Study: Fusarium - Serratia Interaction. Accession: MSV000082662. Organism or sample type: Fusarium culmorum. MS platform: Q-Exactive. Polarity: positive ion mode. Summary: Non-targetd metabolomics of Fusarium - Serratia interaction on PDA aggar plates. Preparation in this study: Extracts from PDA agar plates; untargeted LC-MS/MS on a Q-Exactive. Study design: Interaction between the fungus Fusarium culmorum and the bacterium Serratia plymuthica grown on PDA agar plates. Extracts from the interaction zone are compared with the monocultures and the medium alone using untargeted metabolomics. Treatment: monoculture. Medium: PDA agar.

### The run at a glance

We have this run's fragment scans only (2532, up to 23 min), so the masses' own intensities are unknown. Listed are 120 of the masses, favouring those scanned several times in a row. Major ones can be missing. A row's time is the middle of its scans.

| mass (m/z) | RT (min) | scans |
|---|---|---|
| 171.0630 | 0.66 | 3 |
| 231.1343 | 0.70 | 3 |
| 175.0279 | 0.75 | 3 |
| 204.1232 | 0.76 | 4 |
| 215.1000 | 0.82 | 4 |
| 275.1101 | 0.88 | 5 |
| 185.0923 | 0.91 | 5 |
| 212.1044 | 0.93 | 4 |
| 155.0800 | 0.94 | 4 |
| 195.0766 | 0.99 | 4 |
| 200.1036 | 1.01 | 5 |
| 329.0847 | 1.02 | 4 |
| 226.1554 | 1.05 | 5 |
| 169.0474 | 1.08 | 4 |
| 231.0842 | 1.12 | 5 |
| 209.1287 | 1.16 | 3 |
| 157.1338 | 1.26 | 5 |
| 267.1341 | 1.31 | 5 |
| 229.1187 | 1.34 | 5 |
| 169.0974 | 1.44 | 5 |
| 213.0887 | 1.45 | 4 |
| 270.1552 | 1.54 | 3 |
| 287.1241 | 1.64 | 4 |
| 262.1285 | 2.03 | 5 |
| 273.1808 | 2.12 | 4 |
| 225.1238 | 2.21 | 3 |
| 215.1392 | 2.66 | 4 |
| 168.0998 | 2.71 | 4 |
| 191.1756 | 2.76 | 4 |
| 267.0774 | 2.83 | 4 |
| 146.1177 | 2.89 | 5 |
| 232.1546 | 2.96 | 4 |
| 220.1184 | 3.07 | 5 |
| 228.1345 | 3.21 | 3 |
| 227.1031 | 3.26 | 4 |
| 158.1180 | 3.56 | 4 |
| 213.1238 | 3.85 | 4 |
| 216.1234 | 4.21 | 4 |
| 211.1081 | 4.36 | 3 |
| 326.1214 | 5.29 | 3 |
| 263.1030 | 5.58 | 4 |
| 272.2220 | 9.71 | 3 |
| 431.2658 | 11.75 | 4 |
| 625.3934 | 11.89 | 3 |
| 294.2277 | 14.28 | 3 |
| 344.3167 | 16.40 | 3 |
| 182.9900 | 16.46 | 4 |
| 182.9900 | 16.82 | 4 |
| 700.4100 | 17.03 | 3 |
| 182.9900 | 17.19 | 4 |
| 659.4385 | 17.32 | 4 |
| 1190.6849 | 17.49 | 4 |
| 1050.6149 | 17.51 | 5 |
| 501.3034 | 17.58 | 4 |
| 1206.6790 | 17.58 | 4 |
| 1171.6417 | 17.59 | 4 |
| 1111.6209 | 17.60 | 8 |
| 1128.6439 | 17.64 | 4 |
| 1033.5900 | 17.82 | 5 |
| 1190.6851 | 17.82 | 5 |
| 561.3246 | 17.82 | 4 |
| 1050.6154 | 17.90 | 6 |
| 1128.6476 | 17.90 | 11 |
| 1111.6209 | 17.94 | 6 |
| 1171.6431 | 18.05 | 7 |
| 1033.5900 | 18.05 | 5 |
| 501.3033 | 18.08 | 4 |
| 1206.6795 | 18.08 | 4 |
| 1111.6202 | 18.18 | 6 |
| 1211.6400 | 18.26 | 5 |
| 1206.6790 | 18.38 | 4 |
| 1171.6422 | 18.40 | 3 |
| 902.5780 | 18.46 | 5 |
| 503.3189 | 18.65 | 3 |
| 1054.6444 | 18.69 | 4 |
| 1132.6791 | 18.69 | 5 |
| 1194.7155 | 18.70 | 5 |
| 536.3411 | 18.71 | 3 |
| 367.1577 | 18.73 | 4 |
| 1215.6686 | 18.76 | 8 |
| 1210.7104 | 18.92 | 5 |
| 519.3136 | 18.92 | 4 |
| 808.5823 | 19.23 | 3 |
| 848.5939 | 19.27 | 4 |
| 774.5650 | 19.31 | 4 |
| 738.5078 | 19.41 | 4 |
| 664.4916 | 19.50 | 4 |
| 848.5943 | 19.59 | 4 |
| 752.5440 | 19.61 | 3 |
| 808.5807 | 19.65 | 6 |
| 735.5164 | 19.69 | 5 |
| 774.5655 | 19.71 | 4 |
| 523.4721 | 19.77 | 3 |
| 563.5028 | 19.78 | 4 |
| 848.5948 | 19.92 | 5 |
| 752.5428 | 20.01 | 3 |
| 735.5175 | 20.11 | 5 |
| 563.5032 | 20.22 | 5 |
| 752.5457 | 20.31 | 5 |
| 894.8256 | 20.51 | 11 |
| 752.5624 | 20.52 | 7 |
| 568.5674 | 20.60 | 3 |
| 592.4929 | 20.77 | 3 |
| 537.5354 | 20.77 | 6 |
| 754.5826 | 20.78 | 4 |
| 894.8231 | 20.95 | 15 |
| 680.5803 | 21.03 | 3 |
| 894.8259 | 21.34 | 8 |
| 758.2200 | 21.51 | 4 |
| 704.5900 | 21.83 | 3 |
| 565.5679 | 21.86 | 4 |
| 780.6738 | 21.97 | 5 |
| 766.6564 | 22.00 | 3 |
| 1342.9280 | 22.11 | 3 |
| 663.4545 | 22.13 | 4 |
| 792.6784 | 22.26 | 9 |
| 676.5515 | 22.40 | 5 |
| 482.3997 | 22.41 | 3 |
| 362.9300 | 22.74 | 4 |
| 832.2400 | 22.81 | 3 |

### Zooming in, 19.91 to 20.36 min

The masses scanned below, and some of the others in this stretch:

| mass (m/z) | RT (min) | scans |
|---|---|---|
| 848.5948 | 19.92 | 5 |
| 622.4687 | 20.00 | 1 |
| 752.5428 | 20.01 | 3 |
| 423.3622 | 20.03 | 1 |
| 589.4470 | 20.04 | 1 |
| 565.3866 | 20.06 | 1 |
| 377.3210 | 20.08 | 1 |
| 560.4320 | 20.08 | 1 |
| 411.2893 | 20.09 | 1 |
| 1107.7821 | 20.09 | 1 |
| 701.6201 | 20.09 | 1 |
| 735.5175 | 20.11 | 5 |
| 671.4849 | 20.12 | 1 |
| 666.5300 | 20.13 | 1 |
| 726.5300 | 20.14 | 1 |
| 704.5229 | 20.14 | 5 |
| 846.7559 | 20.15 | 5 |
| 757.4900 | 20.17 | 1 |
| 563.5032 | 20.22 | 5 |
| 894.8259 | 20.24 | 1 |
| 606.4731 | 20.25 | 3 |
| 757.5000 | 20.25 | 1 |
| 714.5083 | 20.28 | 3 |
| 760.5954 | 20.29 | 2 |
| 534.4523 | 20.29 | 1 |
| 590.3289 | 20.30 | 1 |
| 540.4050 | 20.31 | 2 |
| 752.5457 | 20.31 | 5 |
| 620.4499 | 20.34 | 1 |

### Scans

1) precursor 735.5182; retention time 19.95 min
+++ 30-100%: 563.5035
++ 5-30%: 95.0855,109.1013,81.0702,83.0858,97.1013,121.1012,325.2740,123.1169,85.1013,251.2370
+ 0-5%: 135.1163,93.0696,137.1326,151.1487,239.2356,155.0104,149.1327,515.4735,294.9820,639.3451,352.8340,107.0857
Ion formula probably C39H76O10P+.
Annotated peaks: 563.5035 = C36H67O4+ (C3H9O6P lost) | 325.2740 = C20H37O3+ | 251.2370 = C17H31O+ | 123.1169 = C9H15+ | 121.1012 = C9H13+ | 109.1013 = C8H13+ | 97.1013 = C7H13+ | 95.0855 = C7H11+ | 85.1013 = C6H13+ | 83.0858 = C6H11+ | 81.0702 = C6H9+

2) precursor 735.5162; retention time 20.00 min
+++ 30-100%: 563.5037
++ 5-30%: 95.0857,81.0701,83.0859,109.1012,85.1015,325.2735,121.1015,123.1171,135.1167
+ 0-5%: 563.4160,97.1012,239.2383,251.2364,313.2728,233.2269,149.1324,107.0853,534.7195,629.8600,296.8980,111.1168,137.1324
Ion formula probably C39H76O10P+.
Annotated peaks: 563.5037 = C36H67O4+ (C3H9O6P lost) | 325.2735 = C20H37O3+ | 135.1167 = C10H15+ | 123.1171 = C9H15+ | 121.1015 = C9H13+ | 109.1012 = C8H13+ | 95.0857 = C7H11+ | 85.1015 = C6H13+ | 83.0859 = C6H11+ | 81.0701 = C6H9+

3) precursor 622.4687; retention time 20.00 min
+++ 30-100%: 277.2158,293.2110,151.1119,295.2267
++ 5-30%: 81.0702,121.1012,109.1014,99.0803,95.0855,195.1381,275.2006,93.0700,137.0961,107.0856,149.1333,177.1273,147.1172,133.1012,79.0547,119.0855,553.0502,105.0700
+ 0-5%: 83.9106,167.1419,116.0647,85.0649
Ion C36H64NO7+, likely [M+NH4]+ of C36H60O7; structure open.
Annotated peaks: 295.2267 = C18H31O3+ | 293.2110 = C18H29O3+ | 277.2158 = C18H29O2+ | 275.2006 = C18H27O2+ | 195.1381 = C12H19O2+ | 177.1273 = C12H17O+ | 151.1119 = C10H15O+ | 149.1333 = C11H17+ | 147.1172 = C11H15+ | 137.0961 = C9H13O+ | 133.1012 = C10H13+ | 121.1012 = C9H13+ | 119.0855 = C9H11+ | 109.1014 = C8H13+ | 107.0856 = C8H11+ | 105.0700 = C8H9+ | 99.0803 = C6H11O+ | 95.0855 = C7H11+ | 93.0700 = C7H9+ | 81.0702 = C6H9+ | 79.0547 = C6H7+

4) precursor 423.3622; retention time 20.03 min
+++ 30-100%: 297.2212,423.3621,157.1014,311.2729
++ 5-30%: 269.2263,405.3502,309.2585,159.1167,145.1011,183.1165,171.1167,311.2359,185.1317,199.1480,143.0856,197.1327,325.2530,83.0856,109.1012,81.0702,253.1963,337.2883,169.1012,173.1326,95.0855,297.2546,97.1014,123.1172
The ion is C30H47O+.
Annotated peaks: 423.3621 = C30H47O+ (precursor) | 337.2883 = C25H37+ (C5H10O lost) | 325.2530 = C23H33O+ (C7H14 lost) | 311.2729 = C23H35+ (C7H12O lost) | 309.2585 = C23H33+ (C7H14O lost) | 297.2212 = C21H29O+ (C9H18 lost) | 269.2263 = C20H29+ (C10H18O lost) | 199.1480 = C15H19+ | 197.1327 = C15H17+ | 185.1317 = C14H17+ | 183.1165 = C14H15+ | 173.1326 = C13H17+ | 171.1167 = C13H15+ | 169.1012 = C13H13+ | 159.1167 = C12H15+ | 157.1014 = C12H13+ | 145.1011 = C11H13+ | 143.0856 = C11H11+ | 123.1172 = C9H15+ | 109.1012 = C8H13+ | 97.1014 = C7H13+ | 95.0855 = C7H11+ | 83.0856 = C6H11+ | 81.0702 = C6H9+

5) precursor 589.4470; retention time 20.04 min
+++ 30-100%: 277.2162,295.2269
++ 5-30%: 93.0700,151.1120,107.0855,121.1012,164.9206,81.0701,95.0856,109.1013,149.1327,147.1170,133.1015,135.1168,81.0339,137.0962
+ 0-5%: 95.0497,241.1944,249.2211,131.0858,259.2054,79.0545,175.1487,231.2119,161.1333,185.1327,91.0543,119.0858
The ion is C36H61O6+.
Annotated peaks: 295.2269 = C18H31O3+ | 277.2162 = C18H29O2+ | 151.1120 = C10H15O+ | 149.1327 = C11H17+ | 147.1170 = C11H15+ | 137.0962 = C9H13O+ | 135.1168 = C10H15+ | 133.1015 = C10H13+ | 121.1012 = C9H13+ | 109.1013 = C8H13+ | 107.0855 = C8H11+ | 95.0856 = C7H11+ | 95.0497 = C6H7O+ | 93.0700 = C7H9+ | 81.0701 = C6H9+ | 81.0339 = C5H5O+

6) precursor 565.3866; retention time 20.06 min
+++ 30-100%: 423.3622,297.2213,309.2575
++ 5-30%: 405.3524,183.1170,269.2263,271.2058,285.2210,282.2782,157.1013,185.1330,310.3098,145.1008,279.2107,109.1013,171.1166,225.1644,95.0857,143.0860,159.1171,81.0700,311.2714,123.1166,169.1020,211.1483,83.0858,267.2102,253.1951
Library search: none. Candidate ion formulas, none certain: C31H53N2O7+, score 0.17. Fragments with one fitting formula: 171.1166 C13H15+, 169.1020 C13H13+, 159.1171 C12H15+, 157.1013 C12H13+, 145.1008 C11H13+, 143.0860 C11H11+, 123.1166 C9H15+, 109.1013 C8H13+, 95.0857 C7H11+, 83.0858 C6H11+, 81.0700 C6H9+.

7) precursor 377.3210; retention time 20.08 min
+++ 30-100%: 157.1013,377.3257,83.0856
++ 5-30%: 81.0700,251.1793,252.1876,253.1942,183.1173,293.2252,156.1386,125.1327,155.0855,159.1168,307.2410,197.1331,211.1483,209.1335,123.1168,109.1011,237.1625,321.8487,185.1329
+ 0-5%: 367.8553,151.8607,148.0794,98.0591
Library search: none. No formula scored well. Fragments with one fitting formula: 159.1168 C12H15+, 157.1013 C12H13+, 156.1386 C9H18NO+, 155.0855 C12H11+, 125.1327 C9H17+, 123.1168 C9H15+, 109.1011 C8H13+, 83.0856 C6H11+, 81.0700 C6H9+.

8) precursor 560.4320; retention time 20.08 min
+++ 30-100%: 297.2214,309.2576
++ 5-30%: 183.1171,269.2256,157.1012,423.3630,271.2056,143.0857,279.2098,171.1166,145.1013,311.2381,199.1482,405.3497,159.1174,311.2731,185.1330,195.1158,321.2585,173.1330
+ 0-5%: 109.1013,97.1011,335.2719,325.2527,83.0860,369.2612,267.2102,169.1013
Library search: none. Candidate ion formulas, none certain: C34H58NO5+, score 0.86. Under C34H58NO5+: peaks explained: 423.3630 C30H47O+, 325.2527 C23H33O+, 311.2731 C23H35+, 311.2381 C22H31O+, 309.2576 C23H33+, 297.2214 C21H29O+, 271.2056 C19H27O+, 269.2256 C20H29+, 267.2102 C20H27+, 199.1482 C15H19+, 185.1330 C14H17+, 183.1171 C14H15+, 173.1330 C13H17+, 171.1166 C13H15+, 159.1174 C12H15+, 157.1012 C12H13+, 145.1013 C11H13+, 143.0857 C11H11+, 109.1013 C8H13+, 97.1011 C7H13+, 83.0860 C6H11+.

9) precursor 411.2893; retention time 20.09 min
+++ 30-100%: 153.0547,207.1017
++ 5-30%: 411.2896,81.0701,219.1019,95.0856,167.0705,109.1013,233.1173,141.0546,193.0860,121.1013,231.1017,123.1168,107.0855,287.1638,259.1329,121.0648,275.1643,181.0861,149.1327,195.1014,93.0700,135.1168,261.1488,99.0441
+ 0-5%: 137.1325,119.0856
The ion is C27H39O3+.
Annotated peaks: 411.2896 = C27H39O3+ (precursor) | 287.1638 = C18H23O3+ (C9H16 lost) | 275.1643 = C17H23O3+ (C10H16 lost) | 261.1488 = C16H21O3+ (C11H18 lost) | 259.1329 = C16H19O3+ (C11H20 lost) | 233.1173 = C14H17O3+ (C13H22 lost) | 231.1017 = C14H15O3+ (C13H24 lost) | 219.1019 = C13H15O3+ (C14H24 lost) | 207.1017 = C12H15O3+ | 195.1014 = C11H15O3+ | 193.0860 = C11H13O3+ | 181.0861 = C10H13O3+ | 167.0705 = C9H11O3+ | 153.0547 = C8H9O3+ | 149.1327 = C11H17+ | 141.0546 = C7H9O3+ | 137.1325 = C10H17+ | 135.1168 = C10H15+ | 123.1168 = C9H15+ | 121.1013 = C9H13+ | 121.0648 = C8H9O+ | 119.0856 = C9H11+ | 109.1013 = C8H13+ | 107.0855 = C8H11+ | 99.0441 = C5H7O2+ | 95.0856 = C7H11+ | 93.0700 = C7H9+ | 81.0701 = C6H9+

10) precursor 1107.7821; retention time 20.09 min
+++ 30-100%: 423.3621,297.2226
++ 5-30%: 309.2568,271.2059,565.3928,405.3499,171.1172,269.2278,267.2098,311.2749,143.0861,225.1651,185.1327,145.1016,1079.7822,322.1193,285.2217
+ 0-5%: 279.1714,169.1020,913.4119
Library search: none. No formula scored well. Fragments with one fitting formula: 171.1172 C13H15+, 145.1016 C11H13+, 143.0861 C11H11+.

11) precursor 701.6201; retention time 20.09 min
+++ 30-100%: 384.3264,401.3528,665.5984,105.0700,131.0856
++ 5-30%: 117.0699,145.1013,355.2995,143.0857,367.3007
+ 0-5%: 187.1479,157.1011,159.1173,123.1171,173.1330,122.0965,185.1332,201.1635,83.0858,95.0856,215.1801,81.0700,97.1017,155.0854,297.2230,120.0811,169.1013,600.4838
[M+H]+ of C44H80N2O4; a weak lead is CCCCCCC(O)CCCCCCCCCCC(=O)NCc1cccc(CNC(=O)CCCCCCCCCCC(O)CCCCCC)c1 or something close to it.
Annotated peaks: 665.5984 = C44H77N2O2+ (2 H2O lost) | 401.3528 = C26H45N2O+ | 384.3264 = C26H42NO+ | 367.3007 = C26H39O+ | 355.2995 = C25H39O+ | 145.1013 = C11H13+ | 143.0857 = C11H11+ | 131.0856 = C10H11+ | 117.0699 = C9H9+ | 105.0700 = C8H9+

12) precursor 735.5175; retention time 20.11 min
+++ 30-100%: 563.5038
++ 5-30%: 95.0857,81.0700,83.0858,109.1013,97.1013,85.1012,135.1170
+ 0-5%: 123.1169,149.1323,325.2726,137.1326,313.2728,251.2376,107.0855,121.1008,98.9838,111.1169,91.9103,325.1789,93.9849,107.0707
Ion formula probably C39H76O10P+.
Annotated peaks: 563.5038 = C36H67O4+ (C3H9O6P lost) | 135.1170 = C10H15+ | 123.1169 = C9H15+ | 109.1013 = C8H13+ | 97.1013 = C7H13+ | 95.0857 = C7H11+ | 85.1012 = C6H13+ | 83.0858 = C6H11+ | 81.0700 = C6H9+

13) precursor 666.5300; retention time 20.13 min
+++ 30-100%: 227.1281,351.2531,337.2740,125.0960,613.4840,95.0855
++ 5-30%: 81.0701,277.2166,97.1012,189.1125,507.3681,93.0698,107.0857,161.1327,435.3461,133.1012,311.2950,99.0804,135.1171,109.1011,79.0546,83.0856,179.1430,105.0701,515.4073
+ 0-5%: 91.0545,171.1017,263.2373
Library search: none. Candidate ion formulas, none certain: C39H72NO7+, score 0.84. Under C39H72NO7+: assigned ions: 613.4840 C39H65O5+, 507.3681 C30H51O6+, 435.3461 C27H47O4+, 351.2531 C21H35O4+, 337.2740 C21H37O3+, 311.2950 C20H39O2+, 277.2166 C18H29O2+, 263.2373 C18H31O+, 227.1281 C12H19O4+, 189.1125 C9H17O4+, 179.1430 C12H19O+, 171.1017 C9H15O3+, 161.1327 C12H17+, 135.1171 C10H15+, 133.1012 C10H13+, 125.0960 C8H13O+, 109.1011 C8H13+, 107.0857 C8H11+, 105.0701 C8H9+, 99.0804 C6H11O+, 97.1012 C7H13+, 95.0855 C7H11+, 93.0698 C7H9+, 91.0545 C7H7+, 83.0856 C6H11+, 81.0701 C6H9+, 79.0546 C6H7+.

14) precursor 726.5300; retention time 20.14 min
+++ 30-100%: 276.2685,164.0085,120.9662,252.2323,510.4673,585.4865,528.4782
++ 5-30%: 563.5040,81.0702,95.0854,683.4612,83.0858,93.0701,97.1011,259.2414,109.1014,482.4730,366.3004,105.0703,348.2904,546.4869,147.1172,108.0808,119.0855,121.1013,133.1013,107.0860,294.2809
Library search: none. No formula scored well. Fragments with one fitting formula: 147.1172 C11H15+, 133.1013 C10H13+, 121.1013 C9H13+, 119.0855 C9H11+, 109.1014 C8H13+, 108.0808 C7H10N+, 107.0860 C8H11+, 105.0703 C8H9+, 97.1011 C7H13+, 95.0854 C7H11+, 93.0701 C7H9+, 83.0858 C6H11+, 81.0702 C6H9+.

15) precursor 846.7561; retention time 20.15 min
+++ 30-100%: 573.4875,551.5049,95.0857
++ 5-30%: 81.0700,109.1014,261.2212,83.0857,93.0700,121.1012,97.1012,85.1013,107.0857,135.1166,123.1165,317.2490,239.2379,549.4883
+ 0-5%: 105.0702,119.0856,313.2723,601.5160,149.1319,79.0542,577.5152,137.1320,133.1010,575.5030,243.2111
triacylglycerol; TG 50:3; C53H96O6; [M+NH4]+. Sum composition; the individual chains are not resolved.
Annotated peaks: 573.4875 = C37H65O4+ | 551.5049 = C35H67O4+ | 549.4883 = C35H65O4+ | 317.2490 = C21H33O2+ | 261.2212 = C18H29O+ | 239.2379 = C16H31O+ | 135.1166 = C10H15+ | 123.1165 = C9H15+ | 121.1012 = C9H13+ | 109.1014 = C8H13+ | 107.0857 = C8H11+ | 105.0702 = C8H9+ | 97.1012 = C7H13+ | 95.0857 = C7H11+ | 93.0700 = C7H9+ | 85.1013 = C6H13+ | 83.0857 = C6H11+ | 81.0700 = C6H9+

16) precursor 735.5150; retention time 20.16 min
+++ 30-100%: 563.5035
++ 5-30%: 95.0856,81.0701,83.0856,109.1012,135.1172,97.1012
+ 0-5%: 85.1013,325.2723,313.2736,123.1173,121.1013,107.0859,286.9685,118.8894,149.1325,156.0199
Ion formula probably C39H76O10P+. Class: Glycerophospholipids.
Annotated peaks: 563.5035 = C36H67O4+ (C3H9O6P lost) | 135.1172 = C10H15+ | 109.1012 = C8H13+ | 97.1012 = C7H13+ | 95.0856 = C7H11+ | 85.1013 = C6H13+ | 83.0856 = C6H11+ | 81.0701 = C6H9+

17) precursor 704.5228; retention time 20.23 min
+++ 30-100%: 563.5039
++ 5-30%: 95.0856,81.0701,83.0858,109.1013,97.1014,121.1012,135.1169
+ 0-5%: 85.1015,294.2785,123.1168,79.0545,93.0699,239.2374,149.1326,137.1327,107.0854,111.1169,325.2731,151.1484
Fragments are those of a phosphatidylethanolamine. Mass fits PE 33:1, C38H74NO8P, as [M+H]+. Sum composition; the individual chains are not resolved.
Annotated peaks: 563.5039 = C36H67O4+ (C2H8NO4P lost) | 294.2785 = C19H36NO+ | 135.1169 = C10H15+ | 121.1012 = C9H13+ | 109.1013 = C8H13+ | 97.1014 = C7H13+ | 95.0856 = C7H11+ | 85.1015 = C6H13+ | 83.0858 = C6H11+ | 81.0701 = C6H9+

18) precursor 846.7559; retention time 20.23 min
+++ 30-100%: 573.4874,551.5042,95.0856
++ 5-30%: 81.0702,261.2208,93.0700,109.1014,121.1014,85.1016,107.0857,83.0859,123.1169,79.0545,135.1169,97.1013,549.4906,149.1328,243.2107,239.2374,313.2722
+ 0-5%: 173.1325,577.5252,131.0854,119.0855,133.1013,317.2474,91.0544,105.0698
Lipid: TG 50:3 (C53H96O6, [M+NH4]+).
Annotated peaks: 573.4874 = C37H65O4+ | 551.5042 = C35H67O4+ | 261.2208 = C18H29O+ | 243.2107 = C18H27+ | 239.2374 = C16H31O+ | 149.1328 = C11H17+ | 135.1169 = C10H15+ | 123.1169 = C9H15+ | 121.1014 = C9H13+ | 109.1014 = C8H13+ | 107.0857 = C8H11+ | 97.1013 = C7H13+ | 95.0856 = C7H11+ | 93.0700 = C7H9+ | 85.1016 = C6H13+ | 83.0859 = C6H11+ | 81.0702 = C6H9+ | 79.0545 = C6H7+

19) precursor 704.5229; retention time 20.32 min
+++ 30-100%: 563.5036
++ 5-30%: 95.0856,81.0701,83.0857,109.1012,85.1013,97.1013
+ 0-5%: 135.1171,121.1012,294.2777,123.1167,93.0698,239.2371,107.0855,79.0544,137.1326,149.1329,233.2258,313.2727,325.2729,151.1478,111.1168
Lipid: PE 33:1 (C38H74NO8P, [M+H]+). Sum composition; the individual chains are not resolved.
Annotated peaks: 563.5036 = C36H67O4+ (C2H8NO4P lost) | 135.1171 = C10H15+ | 121.1012 = C9H13+ | 109.1012 = C8H13+ | 97.1013 = C7H13+ | 95.0856 = C7H11+ | 85.1013 = C6H13+ | 83.0857 = C6H11+ | 81.0701 = C6H9+

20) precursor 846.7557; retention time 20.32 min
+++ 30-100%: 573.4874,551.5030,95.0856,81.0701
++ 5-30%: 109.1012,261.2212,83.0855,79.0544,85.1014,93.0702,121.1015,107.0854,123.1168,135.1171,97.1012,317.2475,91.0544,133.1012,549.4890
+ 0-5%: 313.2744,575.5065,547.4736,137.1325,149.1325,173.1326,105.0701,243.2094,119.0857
Lipid: TG 50:3 (C53H96O6, [M+NH4]+).
Annotated peaks: 573.4874 = C37H65O4+ | 551.5030 = C35H67O4+ | 549.4890 = C35H65O4+ | 317.2475 = C21H33O2+ | 261.2212 = C18H29O+ | 135.1171 = C10H15+ | 133.1012 = C10H13+ | 123.1168 = C9H15+ | 121.1015 = C9H13+ | 109.1012 = C8H13+ | 107.0854 = C8H11+ | 97.1012 = C7H13+ | 95.0856 = C7H11+ | 93.0702 = C7H9+ | 91.0544 = C7H7+ | 85.1014 = C6H13+ | 83.0855 = C6H11+ | 81.0701 = C6H9+ | 79.0544 = C6H7+

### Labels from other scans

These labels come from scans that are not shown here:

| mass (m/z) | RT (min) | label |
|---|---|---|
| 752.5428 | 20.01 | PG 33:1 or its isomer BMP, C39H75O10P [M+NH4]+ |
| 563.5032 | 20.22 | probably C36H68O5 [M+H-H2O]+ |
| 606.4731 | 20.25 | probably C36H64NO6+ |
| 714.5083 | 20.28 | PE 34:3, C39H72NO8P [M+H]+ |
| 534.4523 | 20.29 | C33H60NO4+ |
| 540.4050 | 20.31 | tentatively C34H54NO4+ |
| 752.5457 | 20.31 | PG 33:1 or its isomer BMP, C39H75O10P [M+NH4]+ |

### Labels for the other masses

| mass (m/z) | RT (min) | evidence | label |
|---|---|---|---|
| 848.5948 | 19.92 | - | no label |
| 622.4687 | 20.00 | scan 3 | probably C36H60O7 [M+NH4]+ |
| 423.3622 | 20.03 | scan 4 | C30H47O+ |
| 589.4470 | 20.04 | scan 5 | C36H61O6+ |
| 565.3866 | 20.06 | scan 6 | no label |
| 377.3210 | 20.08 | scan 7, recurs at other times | no label (perhaps background, or a peak's tail) |
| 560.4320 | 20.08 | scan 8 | no label |
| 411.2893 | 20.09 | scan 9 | C27H39O3+ |
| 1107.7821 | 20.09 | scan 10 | no label |
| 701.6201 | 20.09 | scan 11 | tentatively CCCCCCC(O)CCCCCCCCCCC(=O)NCc1cccc(CNC(=O)CCCCCCCCCCC(O)CCCCCC)c1 or an isomer, C44H80N2O4 [M+H]+, usually a lab contaminant |
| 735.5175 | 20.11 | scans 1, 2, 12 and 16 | tentatively C39H76O10P+ |
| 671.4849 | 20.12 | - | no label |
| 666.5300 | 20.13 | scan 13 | no label |
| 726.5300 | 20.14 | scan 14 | no label |
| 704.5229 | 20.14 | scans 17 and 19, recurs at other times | PE 33:1, C38H74NO8P [M+H]+ (perhaps background, or a peak's tail) |
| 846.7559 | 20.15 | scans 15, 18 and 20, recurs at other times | TG 50:3, C53H96O6 [M+NH4]+ (perhaps background, or a peak's tail) |
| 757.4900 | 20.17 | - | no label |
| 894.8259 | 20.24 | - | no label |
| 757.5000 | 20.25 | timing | probably [M+Na]+ of the molecule that gives 752.5457 (PG 33:1 or its isomer BMP) |
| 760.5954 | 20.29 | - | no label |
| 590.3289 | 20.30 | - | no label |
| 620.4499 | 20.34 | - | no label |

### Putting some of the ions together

- At 20.31 min, 2 masses probably come from one molecule, PG 33:1 or its isomer BMP (C39H75O10P): 752.5457 [M+NH4]+ and 757.5000 [M+Na]+.